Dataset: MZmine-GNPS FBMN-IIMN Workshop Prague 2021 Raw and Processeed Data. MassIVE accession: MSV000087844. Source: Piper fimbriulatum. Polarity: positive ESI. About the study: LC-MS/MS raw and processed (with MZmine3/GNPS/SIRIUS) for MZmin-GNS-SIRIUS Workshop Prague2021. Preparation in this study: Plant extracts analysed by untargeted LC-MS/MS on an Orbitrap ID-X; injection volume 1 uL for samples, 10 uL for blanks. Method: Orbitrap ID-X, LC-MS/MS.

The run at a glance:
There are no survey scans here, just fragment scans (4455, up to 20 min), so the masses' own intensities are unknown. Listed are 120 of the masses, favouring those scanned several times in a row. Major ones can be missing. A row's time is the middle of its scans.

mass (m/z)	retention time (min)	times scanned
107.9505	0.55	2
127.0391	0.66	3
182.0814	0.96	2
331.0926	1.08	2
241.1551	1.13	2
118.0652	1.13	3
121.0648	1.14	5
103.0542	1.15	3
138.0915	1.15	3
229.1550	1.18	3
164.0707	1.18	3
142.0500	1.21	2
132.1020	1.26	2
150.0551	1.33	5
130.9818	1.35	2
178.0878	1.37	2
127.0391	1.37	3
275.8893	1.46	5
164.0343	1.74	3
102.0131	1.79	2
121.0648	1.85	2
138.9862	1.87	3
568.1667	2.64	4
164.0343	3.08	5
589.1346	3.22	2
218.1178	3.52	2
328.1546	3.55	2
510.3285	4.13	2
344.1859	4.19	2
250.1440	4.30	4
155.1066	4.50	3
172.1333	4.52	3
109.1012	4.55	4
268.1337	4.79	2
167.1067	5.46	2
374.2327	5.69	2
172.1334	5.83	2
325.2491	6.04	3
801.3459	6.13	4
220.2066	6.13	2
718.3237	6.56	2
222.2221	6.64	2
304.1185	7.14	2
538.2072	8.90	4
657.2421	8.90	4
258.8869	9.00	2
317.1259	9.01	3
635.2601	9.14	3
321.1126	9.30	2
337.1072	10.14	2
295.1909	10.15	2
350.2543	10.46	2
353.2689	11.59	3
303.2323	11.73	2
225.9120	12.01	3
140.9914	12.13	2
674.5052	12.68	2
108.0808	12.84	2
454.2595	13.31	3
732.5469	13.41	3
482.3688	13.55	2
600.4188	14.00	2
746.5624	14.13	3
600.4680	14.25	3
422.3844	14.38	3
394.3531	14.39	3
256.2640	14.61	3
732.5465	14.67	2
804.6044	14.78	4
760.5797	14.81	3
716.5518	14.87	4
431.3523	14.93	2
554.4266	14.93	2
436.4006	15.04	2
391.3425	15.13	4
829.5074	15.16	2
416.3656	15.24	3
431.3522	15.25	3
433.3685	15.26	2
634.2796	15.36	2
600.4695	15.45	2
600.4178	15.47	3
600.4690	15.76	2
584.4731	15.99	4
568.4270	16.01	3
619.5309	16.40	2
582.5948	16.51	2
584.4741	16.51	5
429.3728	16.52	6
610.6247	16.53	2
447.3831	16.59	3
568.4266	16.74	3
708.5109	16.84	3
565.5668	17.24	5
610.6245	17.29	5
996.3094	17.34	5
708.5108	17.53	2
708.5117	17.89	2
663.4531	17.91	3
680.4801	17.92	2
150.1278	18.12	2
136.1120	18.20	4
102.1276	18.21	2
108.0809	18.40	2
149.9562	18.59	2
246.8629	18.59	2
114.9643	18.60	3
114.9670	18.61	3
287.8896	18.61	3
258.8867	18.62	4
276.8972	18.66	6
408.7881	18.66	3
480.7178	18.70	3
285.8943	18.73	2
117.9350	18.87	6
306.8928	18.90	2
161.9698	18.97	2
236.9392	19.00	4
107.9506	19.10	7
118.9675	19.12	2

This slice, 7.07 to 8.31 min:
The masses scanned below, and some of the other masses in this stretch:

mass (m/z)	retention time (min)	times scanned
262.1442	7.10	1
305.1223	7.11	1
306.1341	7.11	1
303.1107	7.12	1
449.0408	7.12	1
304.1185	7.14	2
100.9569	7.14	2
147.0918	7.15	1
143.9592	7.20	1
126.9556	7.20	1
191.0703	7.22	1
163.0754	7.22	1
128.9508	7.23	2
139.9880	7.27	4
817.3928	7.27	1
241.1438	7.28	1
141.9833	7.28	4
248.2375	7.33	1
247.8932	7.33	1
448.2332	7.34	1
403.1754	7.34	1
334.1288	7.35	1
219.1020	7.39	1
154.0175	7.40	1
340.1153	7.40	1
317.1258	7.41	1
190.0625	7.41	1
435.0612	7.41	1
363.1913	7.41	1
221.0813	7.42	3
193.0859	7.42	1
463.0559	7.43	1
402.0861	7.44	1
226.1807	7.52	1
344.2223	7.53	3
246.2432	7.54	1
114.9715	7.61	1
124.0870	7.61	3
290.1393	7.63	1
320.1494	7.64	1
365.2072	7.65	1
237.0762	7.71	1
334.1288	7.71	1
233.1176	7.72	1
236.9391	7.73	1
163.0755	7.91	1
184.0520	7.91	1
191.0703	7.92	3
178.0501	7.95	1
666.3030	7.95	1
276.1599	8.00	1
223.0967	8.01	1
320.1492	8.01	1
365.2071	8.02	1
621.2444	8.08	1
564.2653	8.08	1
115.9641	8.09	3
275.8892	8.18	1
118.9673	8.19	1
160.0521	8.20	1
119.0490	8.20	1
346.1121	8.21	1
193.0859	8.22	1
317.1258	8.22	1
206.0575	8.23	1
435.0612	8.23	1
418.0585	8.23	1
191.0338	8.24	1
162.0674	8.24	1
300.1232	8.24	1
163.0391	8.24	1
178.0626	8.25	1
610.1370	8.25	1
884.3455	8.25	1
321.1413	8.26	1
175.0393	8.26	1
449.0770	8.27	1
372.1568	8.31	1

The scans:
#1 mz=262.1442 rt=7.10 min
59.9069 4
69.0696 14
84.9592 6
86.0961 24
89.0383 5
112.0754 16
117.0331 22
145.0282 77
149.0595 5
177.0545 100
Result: Tentatively COc1cc(C=CC(=O)N2CCCCC2)ccc1O (C15H19NO3, [M+H]+). Class: Cinnamic acids and derivatives.
Structure candidates for C15H19NO3 [M+H]+, most likely first: COc1cc(C=CC(=O)N2CCCCC2)ccc1O, p=68% | something else, p=32%
Peak assignments: 69.0696 = C5H9+ loss of C10H11NO3 | 86.0961 = C5H12N+ loss of C10H8O3 | 89.0383 = C7H5+ loss of C8H15NO3 | 112.0754 = C6H10NO+ loss of C9H10O2 | 117.0331 = C8H5O+ loss of C7H15NO2 | 145.0282 = C9H5O2+ loss of C6H15NO | 149.0595 = C9H9O2+ loss of C6H11NO | 177.0545 = C10H9O3+ loss of C5H11N

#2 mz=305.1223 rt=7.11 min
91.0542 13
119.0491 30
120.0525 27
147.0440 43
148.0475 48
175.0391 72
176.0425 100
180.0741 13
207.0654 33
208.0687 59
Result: Ion formula probably C12H18N4NaO4+.
Peak assignments: 91.0542 = C7H7+ | 119.0491 = C8H7O+ loss of C4H11N4NaO3 | 120.0525 = C4H7N3Na+ loss of C8H11NO4 | 147.0440 = C9H7O2+ loss of C3H11N4NaO2 | 148.0475 = C5H7N3NaO+ loss of C7H11NO3 | 175.0391 = C10H7O3+ | 176.0425 = C6H7N3NaO2+ loss of C6H11NO2 | 180.0741 = C6H11N3NaO2+ loss of C6H7NO2 | 208.0687 = C7H11N3NaO3+ loss of C5H7NO

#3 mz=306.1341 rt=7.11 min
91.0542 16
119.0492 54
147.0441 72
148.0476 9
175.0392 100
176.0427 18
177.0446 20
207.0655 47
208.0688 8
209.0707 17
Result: Ion formula C16H20NO5+; adduct and structure open.
Peak assignments: 91.0542 = C7H7+ | 119.0492 = C8H7O+ loss of C8H13NO4 | 147.0441 = C9H7O2+ loss of C7H13NO3 | 175.0392 = C10H7O3+ loss of C6H13NO2 | 207.0655 = C11H11O4+ loss of C5H9NO

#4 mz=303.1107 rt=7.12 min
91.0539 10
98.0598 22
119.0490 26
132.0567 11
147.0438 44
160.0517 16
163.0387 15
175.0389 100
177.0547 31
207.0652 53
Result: Small ions: 98.0598 C5H8NO+, 91.0539 C7H7+. No formula scored well. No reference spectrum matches.

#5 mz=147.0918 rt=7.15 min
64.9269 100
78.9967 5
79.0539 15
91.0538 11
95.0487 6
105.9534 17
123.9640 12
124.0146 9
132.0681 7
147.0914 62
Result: Ion formula probably C9H11N2+. The call may need more than this one scan. Some main peaks are unassigned, so the spectrum may be mixed.

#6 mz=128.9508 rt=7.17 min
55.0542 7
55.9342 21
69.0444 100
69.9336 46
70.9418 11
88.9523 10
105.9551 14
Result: No formula scored well. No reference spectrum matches.

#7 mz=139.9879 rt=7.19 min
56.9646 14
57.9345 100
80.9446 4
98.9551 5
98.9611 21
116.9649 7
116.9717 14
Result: Reads as inorganic or metal-containing ion.

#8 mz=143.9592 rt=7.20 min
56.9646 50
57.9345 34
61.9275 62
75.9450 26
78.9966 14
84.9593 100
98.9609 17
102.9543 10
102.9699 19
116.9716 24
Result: Reads as inorganic or metal-containing ion.

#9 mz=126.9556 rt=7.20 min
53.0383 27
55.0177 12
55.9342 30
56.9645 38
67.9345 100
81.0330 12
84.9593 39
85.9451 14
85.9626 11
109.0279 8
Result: Reads as inorganic or metal-containing ion.

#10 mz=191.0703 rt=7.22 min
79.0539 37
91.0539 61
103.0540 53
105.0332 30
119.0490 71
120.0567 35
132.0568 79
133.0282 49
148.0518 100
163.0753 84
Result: Level 2: 3,4-Dimethoxycinnamic acid | C11H12O4 | [M+H-H2O]+ | COc1ccc(C=CC(=O)O)cc1OC. Class: Phenylpropanoids and polyketides / Cinnamic acids and derivatives.
Peak assignments: 79.0539 = C6H7+ loss of C5H4O3 | 91.0539 = C7H7+ benzyl/tropylium | 103.0540 = C8H7+ loss of C3H4O3 | 105.0332 = C7H5O+ loss of C4H6O2 | 119.0490 = C8H7O+ loss of C3H4O2 | 120.0567 = C8H8O+• | 132.0568 = C9H8O+• | 133.0282 = C8H5O2+ loss of C3H6O | 148.0518 = C9H8O2+• | 163.0753 = C10H11O2+ loss of CO

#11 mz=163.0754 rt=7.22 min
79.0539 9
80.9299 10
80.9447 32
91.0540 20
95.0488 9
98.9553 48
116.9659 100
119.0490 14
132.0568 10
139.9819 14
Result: Ion formula C10H11O2+; adduct and structure open. May be an in-source fragment. Some main peaks are unassigned, so the spectrum may be mixed.

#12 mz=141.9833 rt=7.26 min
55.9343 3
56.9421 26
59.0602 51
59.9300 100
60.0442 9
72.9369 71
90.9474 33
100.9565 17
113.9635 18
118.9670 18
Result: Reads as inorganic or metal-containing ion.

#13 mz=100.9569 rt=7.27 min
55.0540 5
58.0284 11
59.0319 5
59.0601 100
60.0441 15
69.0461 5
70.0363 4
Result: No formula scored well. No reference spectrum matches.

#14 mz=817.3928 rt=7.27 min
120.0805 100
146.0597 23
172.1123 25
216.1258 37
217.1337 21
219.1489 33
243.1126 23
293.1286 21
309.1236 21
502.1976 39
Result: Ion formula probably C46H53N6O8+.
Peak assignments: 120.0805 = C8H10N+ | 146.0597 = C9H8NO+ | 172.1123 = C12H14N+ | 216.1258 = C13H16N2O+• | 217.1337 = C13H17N2O+ | 219.1489 = C13H19N2O+ | 243.1126 = C14H15N2O2+ | 293.1286 = C18H17N2O2+ | 309.1236 = C18H17N2O3+

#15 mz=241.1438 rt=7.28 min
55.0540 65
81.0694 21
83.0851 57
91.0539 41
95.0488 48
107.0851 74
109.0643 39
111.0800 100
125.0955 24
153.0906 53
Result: C13H21O4+; most likely C13H20O4 as [M+H]+. No structure assigned.
Peak assignments: 55.0540 = C4H7+ loss of C9H14O4 | 81.0694 = C6H9+ loss of C7H12O4 | 83.0851 = C6H11+ loss of C7H10O4 | 91.0539 = C7H7+ loss of C6H14O4 | 95.0488 = C6H7O+ loss of C7H14O3 | 107.0851 = C8H11+ loss of C5H10O4 | 109.0643 = C7H9O+ loss of C6H12O3 | 111.0800 = C7H11O+ loss of C6H10O3 | 125.0955 = C8H13O+ loss of C5H8O3 | 153.0906 = C9H13O2+ loss of C4H8O2

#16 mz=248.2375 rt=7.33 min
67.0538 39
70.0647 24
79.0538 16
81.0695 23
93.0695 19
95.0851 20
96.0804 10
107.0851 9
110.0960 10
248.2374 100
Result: Ion formula C17H30N+; adduct and structure open.
Peak assignments: 67.0538 = C5H7+ loss of C12H23N | 70.0647 = C4H8N+ loss of C13H22 | 79.0538 = C6H7+ loss of C11H23N | 81.0695 = C6H9+ loss of C11H21N | 93.0695 = C7H9+ loss of C10H21N | 95.0851 = C7H11+ loss of C10H19N | 96.0804 = C6H10N+ loss of C11H20 | 107.0851 = C8H11+ loss of C9H19N | 110.0960 = C7H12N+ loss of C10H18 | 248.2374 = C17H30N+ (precursor)

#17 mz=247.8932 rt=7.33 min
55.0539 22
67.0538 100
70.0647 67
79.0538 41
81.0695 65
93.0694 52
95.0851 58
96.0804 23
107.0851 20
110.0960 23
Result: No formula scored well. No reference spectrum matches.

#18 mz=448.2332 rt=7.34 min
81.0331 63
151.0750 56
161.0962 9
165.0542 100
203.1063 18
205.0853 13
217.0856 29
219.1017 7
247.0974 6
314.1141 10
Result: C24H34NO7+; most likely C24H30O7 as [M+NH4]+. No structure assigned.
Peak assignments: 81.0331 = C5H5O+ | 151.0750 = C9H11O2+ | 161.0962 = C11H13O+ | 165.0542 = C9H9O3+ | 203.1063 = C13H15O2+ | 205.0853 = C12H13O3+ | 217.0856 = C13H13O3+ | 219.1017 = C13H15O3+ | 314.1141 = C18H18O5+•

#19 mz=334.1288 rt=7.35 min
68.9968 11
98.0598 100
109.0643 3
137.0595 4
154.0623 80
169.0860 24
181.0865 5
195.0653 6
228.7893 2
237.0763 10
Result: C17H20NO6+; most likely C17H19NO6 as [M+H]+. No structure assigned.
Structure candidates for C17H19NO6 [M+H]+, most likely first: COc1cc(C(=O)CC(=O)N2CCC=CC2=O)cc(OC)c1OC (in silico), p=17% | something else, p=83%
Peak assignments: 68.9968 = C3HO2+ | 98.0598 = C5H8NO+ | 154.0623 = C8H10O3+• | 169.0860 = C9H13O3+ loss of C8H7NO3 | 195.0653 = C10H11O4+ loss of C7H9NO2

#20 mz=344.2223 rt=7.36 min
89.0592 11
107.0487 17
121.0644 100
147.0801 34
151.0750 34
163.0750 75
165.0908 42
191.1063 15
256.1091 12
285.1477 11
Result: Ion formula probably C21H30NO3+.
Peak assignments: 107.0487 = C7H7O+ | 121.0644 = C8H9O+ | 147.0801 = C10H11O+ loss of C11H19NO2 | 151.0750 = C9H11O2+ loss of C12H19NO | 163.0750 = C10H11O2+ loss of C11H19NO | 165.0908 = C10H13O2+ loss of C11H17NO | 191.1063 = C12H15O2+ loss of C9H15NO | 256.1091 = C16H16O3+• | 285.1477 = C18H21O3+ loss of C3H9N

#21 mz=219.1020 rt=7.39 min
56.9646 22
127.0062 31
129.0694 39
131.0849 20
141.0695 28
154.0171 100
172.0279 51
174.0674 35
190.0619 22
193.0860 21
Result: Ion formula probably C13H15O3+. Some main peaks are unassigned, so the spectrum may be mixed.

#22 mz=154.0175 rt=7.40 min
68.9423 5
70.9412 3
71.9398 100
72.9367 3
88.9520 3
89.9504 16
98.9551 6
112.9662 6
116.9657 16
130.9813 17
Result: Reads as inorganic or metal-containing ion.

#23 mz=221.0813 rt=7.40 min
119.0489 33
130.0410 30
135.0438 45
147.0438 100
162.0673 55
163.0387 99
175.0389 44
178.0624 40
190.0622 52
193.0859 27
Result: Ion formula C12H13O4+; adduct and structure open. Class: Cinnamic acids and derivatives. May be an in-source fragment.
Peak assignments: 119.0489 = C8H7O+ loss of C4H6O3 | 130.0410 = C9H6O+• | 135.0438 = C8H7O2+ loss of C4H6O2 | 147.0438 = C9H7O2+ loss of C3H6O2 | 162.0673 = C10H10O2+• | 163.0387 = C9H7O3+ loss of C3H6O | 175.0389 = C10H7O3+ loss of C2H6O | 178.0624 = C10H10O3+• | 190.0622 = C11H10O3+• | 193.0859 = C11H13O3+ loss of CO

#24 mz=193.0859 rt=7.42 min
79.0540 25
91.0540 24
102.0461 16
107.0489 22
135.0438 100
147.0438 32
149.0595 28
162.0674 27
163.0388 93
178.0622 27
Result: Level 3: related to the [M+H-H2O]+ ion of 3,4,5-Trimethoxycinnamic acid, COc1cc(C=CC(=O)O)cc(OC)c1OC, with -CO (-27.9949 Da). (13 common, 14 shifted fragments) That gives C11H13O3+. The scaffold is a hypothesis.
Peak assignments: 79.0540 = C6H7+ loss of C5H6O3 | 91.0540 = C7H7+ loss of C4H6O3 | 102.0461 = C8H6+• | 107.0489 = C7H7O+ loss of C4H6O2 | 135.0438 = C8H7O2+ loss of C3H6O | 147.0438 = C9H7O2+ loss of C2H6O | 149.0595 = C9H9O2+ loss of C2H4O | 162.0674 = C10H10O2+• | 163.0388 = C9H7O3+ loss of C2H6 | 178.0622 = C10H10O3+•

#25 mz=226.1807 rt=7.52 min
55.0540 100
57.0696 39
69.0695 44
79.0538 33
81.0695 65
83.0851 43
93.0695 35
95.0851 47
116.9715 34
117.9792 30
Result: Ion formula C13H24NO2+; adduct and structure open.
Peak assignments: 55.0540 = C4H7+ loss of C9H17NO2 | 57.0696 = C4H9+ loss of C9H15NO2 | 69.0695 = C5H9+ loss of C8H15NO2 | 79.0538 = C6H7+ loss of C7H17NO2 | 81.0695 = C6H9+ loss of C7H15NO2 | 83.0851 = C6H11+ loss of C7H13NO2 | 93.0695 = C7H9+ loss of C6H15NO2 | 95.0851 = C7H11+ loss of C6H13NO2

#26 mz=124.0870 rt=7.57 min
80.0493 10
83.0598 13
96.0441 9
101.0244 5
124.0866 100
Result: Ion formula C6H10N3+; adduct and structure open.
Peak assignments: 80.0493 = C5H6N+ loss of CH4N2 | 83.0598 = C4H7N2+ loss of C2H3N | 124.0866 = C6H10N3+ (precursor)

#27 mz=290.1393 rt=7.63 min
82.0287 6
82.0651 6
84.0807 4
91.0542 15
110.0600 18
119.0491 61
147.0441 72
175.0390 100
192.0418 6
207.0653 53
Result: C16H20NO4+; most likely C16H19NO4 as [M+H]+. No structure assigned. Class: Cinnamic acids and derivatives.
Structure candidates for C16H19NO4 [M+H]+, most likely first: COc1cc(C=CC(=O)N2C=CCCC2)cc(OC)c1O (in silico), p=16% | something else, p=84%
Peak assignments: 82.0287 = C4H4NO+ | 82.0651 = C5H8N+ | 84.0807 = C5H10N+ | 91.0542 = C7H7+ loss of C9H13NO4 | 110.0600 = C6H8NO+ loss of C10H12O3 | 119.0491 = C8H7O+ loss of C8H13NO3 | 147.0441 = C9H7O2+ loss of C7H13NO2 | 175.0390 = C10H7O3+ loss of C6H13NO | 207.0653 = C11H11O4+ loss of C5H9N

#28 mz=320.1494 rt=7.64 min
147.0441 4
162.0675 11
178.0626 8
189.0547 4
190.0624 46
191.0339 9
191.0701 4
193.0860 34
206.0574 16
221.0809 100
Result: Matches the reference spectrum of Dihydropiplartine. Formula C17H21NO5, ion [M+H]+, structure COc1cc(C=CC(=O)N2CCCCC2=O)cc(OC)c1OC.
Peak assignments: 147.0441 = C9H7O2+ coumaroyl acylium | 162.0675 = C10H10O2+• | 189.0547 = C11H9O3+ loss of C6H13NO2 | 190.0624 = C11H10O3+• | 193.0860 = C11H13O3+ (piece *C=Cc1cc(OC)c(OC)c(OC)c1) | 206.0574 = C11H10O4+• | 221.0809 = C12H13O4+ (piece *C(=O)C=Cc1cc(OC)c(OC)c(OC)c1)

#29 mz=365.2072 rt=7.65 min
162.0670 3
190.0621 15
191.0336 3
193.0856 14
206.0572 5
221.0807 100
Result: C19H29N2O5+; most likely C19H28N2O5 as [M+H]+. No structure assigned. Class: Cinnamic acids and derivatives.
Structure candidates for C19H28N2O5 [M+H]+, most likely first: COc1cc(C=CC(=O)NCCCN2CCOCC2)cc(OC)c1OC (in silico), p=20% | something else, p=80%
Peak assignments: 190.0621 = C11H10O3+• | 193.0856 = C11H13O3+ loss of C8H16N2O2 | 221.0807 = C12H13O4+ loss of C7H16N2O

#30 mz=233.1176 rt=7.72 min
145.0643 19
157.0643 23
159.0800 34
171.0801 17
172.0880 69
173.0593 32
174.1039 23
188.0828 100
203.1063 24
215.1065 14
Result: Ion formula C14H17O3+; adduct and structure open.
Peak assignments: 145.0643 = C10H9O+ loss of C4H8O2 | 157.0643 = C11H9O+ loss of C3H8O2 | 159.0800 = C11H11O+ loss of C3H6O2 | 171.0801 = C12H11O+ loss of C2H6O2 | 172.0880 = C12H12O+• | 173.0593 = C11H9O2+ loss of C3H8O | 174.1039 = C12H14O+• | 188.0828 = C12H12O2+• | 203.1063 = C13H15O2+ loss of CH2O | 215.1065 = C14H15O2+ loss of H2O

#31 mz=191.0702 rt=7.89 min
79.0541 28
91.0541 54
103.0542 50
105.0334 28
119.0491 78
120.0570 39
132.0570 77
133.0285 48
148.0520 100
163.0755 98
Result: C11H12O4, seen as [M+H-H2O]+. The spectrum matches 3,4-Dimethoxycinnamic acid, COc1ccc(C=CC(=O)O)cc1OC (MSI level 2). A positional isomer or stereoisomer could give the same spectrum. Compound class: Phenylpropanoids and polyketides > Cinnamic acids and derivatives.
Peak assignments: 79.0541 = C6H7+ loss of C5H4O3 | 91.0541 = C7H7+ benzyl/tropylium | 103.0542 = C8H7+ loss of C3H4O3 | 105.0334 = C7H5O+ loss of C4H6O2 | 119.0491 = C8H7O+ loss of C3H4O2 | 120.0570 = C8H8O+• | 132.0570 = C9H8O+• | 133.0285 = C8H5O2+ loss of C3H6O | 148.0520 = C9H8O2+• | 163.0755 = C10H11O2+ loss of CO

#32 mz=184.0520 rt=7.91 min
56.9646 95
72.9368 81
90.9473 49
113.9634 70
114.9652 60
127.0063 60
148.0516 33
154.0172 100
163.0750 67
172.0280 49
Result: No formula scored well. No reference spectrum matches.

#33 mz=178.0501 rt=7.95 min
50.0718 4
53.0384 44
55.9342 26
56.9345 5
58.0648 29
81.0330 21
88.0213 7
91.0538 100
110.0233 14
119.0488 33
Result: Ion formula probably C9H8NO3+.
Peak assignments: 53.0384 = C4H5+ loss of C5H3NO3 | 81.0330 = C5H5O+ loss of C4H3NO2 | 91.0538 = C7H7+ loss of C2HNO3 | 110.0233 = C5H4NO2+ loss of C4H4O | 119.0488 = C8H7O+ loss of CHNO2

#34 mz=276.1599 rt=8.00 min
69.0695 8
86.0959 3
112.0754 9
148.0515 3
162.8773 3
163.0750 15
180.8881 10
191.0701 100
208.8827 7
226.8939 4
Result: Ion formula C16H22NO3+; adduct and structure open. Class: Cinnamic acids and derivatives.
Peak assignments: 69.0695 = C5H9+ | 112.0754 = C6H10NO+ loss of C10H12O2 | 163.0750 = C10H11O2+ loss of C6H11NO | 191.0701 = C11H11O3+ loss of C5H11N

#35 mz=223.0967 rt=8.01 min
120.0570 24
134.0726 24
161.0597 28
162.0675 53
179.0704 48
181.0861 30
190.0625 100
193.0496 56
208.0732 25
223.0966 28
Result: Level 3: related to the [M+H]+ ion of 6,7,8-trimethoxychromen-2-one, COc1cc2ccc(=O)oc2c(OC)c1OC, with +H2 -O (-13.9793 Da). 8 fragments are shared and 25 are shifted. Ion C12H15O4+, neutral C12H14O4. Most simply a carbonyl reduced to CH2, position undetermined. The formula is firmer than the structure.
Peak assignments: 120.0570 = C8H8O+• | 134.0726 = C9H10O+• | 161.0597 = C10H9O2+ loss of C2H6O2 | 162.0675 = C10H10O2+• | 179.0704 = C10H11O3+ loss of C2H4O | 181.0861 = C10H13O3+ loss of C2H2O | 190.0625 = C11H10O3+• | 193.0496 = C10H9O4+ loss of C2H6 | 208.0732 = C11H12O4+• | 223.0966 = C12H15O4+ (precursor)

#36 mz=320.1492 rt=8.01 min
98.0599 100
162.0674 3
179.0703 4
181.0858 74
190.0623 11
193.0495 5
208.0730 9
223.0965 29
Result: C17H22NO5+; most likely C17H21NO5 as [M+H]+. No structure assigned. Class: Phenol ethers.
Structure candidates for C17H21NO5 [M+H]+, most likely first: Dihydropiplartine, COc1cc(CCC(=O)N2CCC=CC2=O)cc(OC)c1OC, p=22% | COc1cc(CCC(=O)N2C=CC(=O)CC2)cc(OC)c1OC, p=8% | something else, p=70%
Peak assignments: 98.0599 = C5H8NO+ | 179.0703 = C10H11O3+ loss of C7H11NO2 | 181.0858 = C10H13O3+ loss of C7H9NO2 | 190.0623 = C11H10O3+• | 193.0495 = C10H9O4+ loss of C7H13NO | 223.0965 = C12H15O4+ loss of C5H7NO

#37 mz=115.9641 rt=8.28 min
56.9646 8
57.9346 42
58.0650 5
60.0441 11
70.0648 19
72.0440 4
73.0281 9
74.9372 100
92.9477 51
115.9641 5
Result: Likely nickel adduct ion: NiC2H4NO+.

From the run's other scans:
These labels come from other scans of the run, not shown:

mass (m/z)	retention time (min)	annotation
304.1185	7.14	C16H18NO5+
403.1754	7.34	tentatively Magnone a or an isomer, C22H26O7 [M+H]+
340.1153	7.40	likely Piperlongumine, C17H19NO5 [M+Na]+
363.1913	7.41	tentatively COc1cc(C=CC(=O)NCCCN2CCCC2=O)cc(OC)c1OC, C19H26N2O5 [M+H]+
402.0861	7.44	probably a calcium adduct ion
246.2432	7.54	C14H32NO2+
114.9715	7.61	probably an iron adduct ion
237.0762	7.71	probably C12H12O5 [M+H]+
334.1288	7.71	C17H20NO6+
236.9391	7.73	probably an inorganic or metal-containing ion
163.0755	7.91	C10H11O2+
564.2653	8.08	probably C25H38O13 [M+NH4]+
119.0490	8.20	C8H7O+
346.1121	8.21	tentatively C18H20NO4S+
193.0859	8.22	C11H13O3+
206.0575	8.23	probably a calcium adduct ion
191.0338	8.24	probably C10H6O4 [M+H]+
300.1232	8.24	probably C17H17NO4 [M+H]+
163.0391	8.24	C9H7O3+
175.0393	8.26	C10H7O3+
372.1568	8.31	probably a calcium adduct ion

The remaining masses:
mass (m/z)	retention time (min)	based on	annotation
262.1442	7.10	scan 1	tentatively COc1cc(C=CC(=O)N2CCCCC2)ccc1O, C15H19NO3 [M+H]+
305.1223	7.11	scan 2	tentatively C12H18N4NaO4+
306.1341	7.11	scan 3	C16H20NO5+
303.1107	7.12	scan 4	unlabelled
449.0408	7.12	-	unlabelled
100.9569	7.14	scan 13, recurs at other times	unlabelled (perhaps background, or a peak's tail)
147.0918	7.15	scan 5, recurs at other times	tentatively C9H11N2+ (the spectrum may be mixed) (perhaps background, or a peak's tail)
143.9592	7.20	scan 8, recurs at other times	probably an inorganic or metal-containing ion (perhaps background, or a peak's tail)
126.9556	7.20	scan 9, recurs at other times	probably an inorganic or metal-containing ion (perhaps background, or a peak's tail)
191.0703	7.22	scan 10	putatively 3,4-Dimethoxycinnamic acid, C11H12O4 [M+H-H2O]+
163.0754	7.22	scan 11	probably C10H11O2+ (the spectrum may be mixed)
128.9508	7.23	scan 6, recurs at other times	unlabelled (perhaps background, or a peak's tail)
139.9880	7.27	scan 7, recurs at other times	probably an inorganic or metal-containing ion (perhaps background, or a peak's tail)
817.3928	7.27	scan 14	tentatively C46H53N6O8+
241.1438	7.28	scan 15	probably C13H20O4 [M+H]+
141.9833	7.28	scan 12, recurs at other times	probably an inorganic or metal-containing ion (perhaps background, or a peak's tail)
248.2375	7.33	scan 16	C17H30N+
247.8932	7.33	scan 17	unlabelled
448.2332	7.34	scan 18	probably C24H30O7 [M+NH4]+
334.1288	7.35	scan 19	probably C17H19NO6 [M+H]+
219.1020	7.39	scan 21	tentatively C13H15O3+ (the spectrum may be mixed)
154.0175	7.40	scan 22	probably an inorganic or metal-containing ion
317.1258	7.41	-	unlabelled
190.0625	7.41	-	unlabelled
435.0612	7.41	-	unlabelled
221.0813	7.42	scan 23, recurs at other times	C12H13O4+ (perhaps background, or a peak's tail)
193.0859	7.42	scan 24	C11H13O3+
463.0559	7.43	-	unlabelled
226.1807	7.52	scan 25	C13H24NO2+
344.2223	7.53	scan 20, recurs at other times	tentatively C21H30NO3+ (perhaps background, or a peak's tail)
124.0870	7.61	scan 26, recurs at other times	C6H10N3+ (perhaps background, or a peak's tail)
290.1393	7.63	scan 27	probably C16H19NO4 [M+H]+
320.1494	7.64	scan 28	putatively Dihydropiplartine, C17H21NO5 [M+H]+
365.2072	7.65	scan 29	probably C19H28N2O5 [M+H]+
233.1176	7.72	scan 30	C14H17O3+
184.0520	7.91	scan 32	unlabelled
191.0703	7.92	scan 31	putatively 3,4-Dimethoxycinnamic acid, C11H12O4 [M+H-H2O]+
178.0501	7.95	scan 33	tentatively C9H8NO3+
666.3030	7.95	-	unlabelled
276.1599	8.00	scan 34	C16H22NO3+
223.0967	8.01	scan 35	probably C12H14O4 [M+H]+
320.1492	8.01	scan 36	probably C17H21NO5 [M+H]+
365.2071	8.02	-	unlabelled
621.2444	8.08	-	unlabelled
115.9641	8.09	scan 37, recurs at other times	probably a nickel adduct ion (perhaps background, or a peak's tail)
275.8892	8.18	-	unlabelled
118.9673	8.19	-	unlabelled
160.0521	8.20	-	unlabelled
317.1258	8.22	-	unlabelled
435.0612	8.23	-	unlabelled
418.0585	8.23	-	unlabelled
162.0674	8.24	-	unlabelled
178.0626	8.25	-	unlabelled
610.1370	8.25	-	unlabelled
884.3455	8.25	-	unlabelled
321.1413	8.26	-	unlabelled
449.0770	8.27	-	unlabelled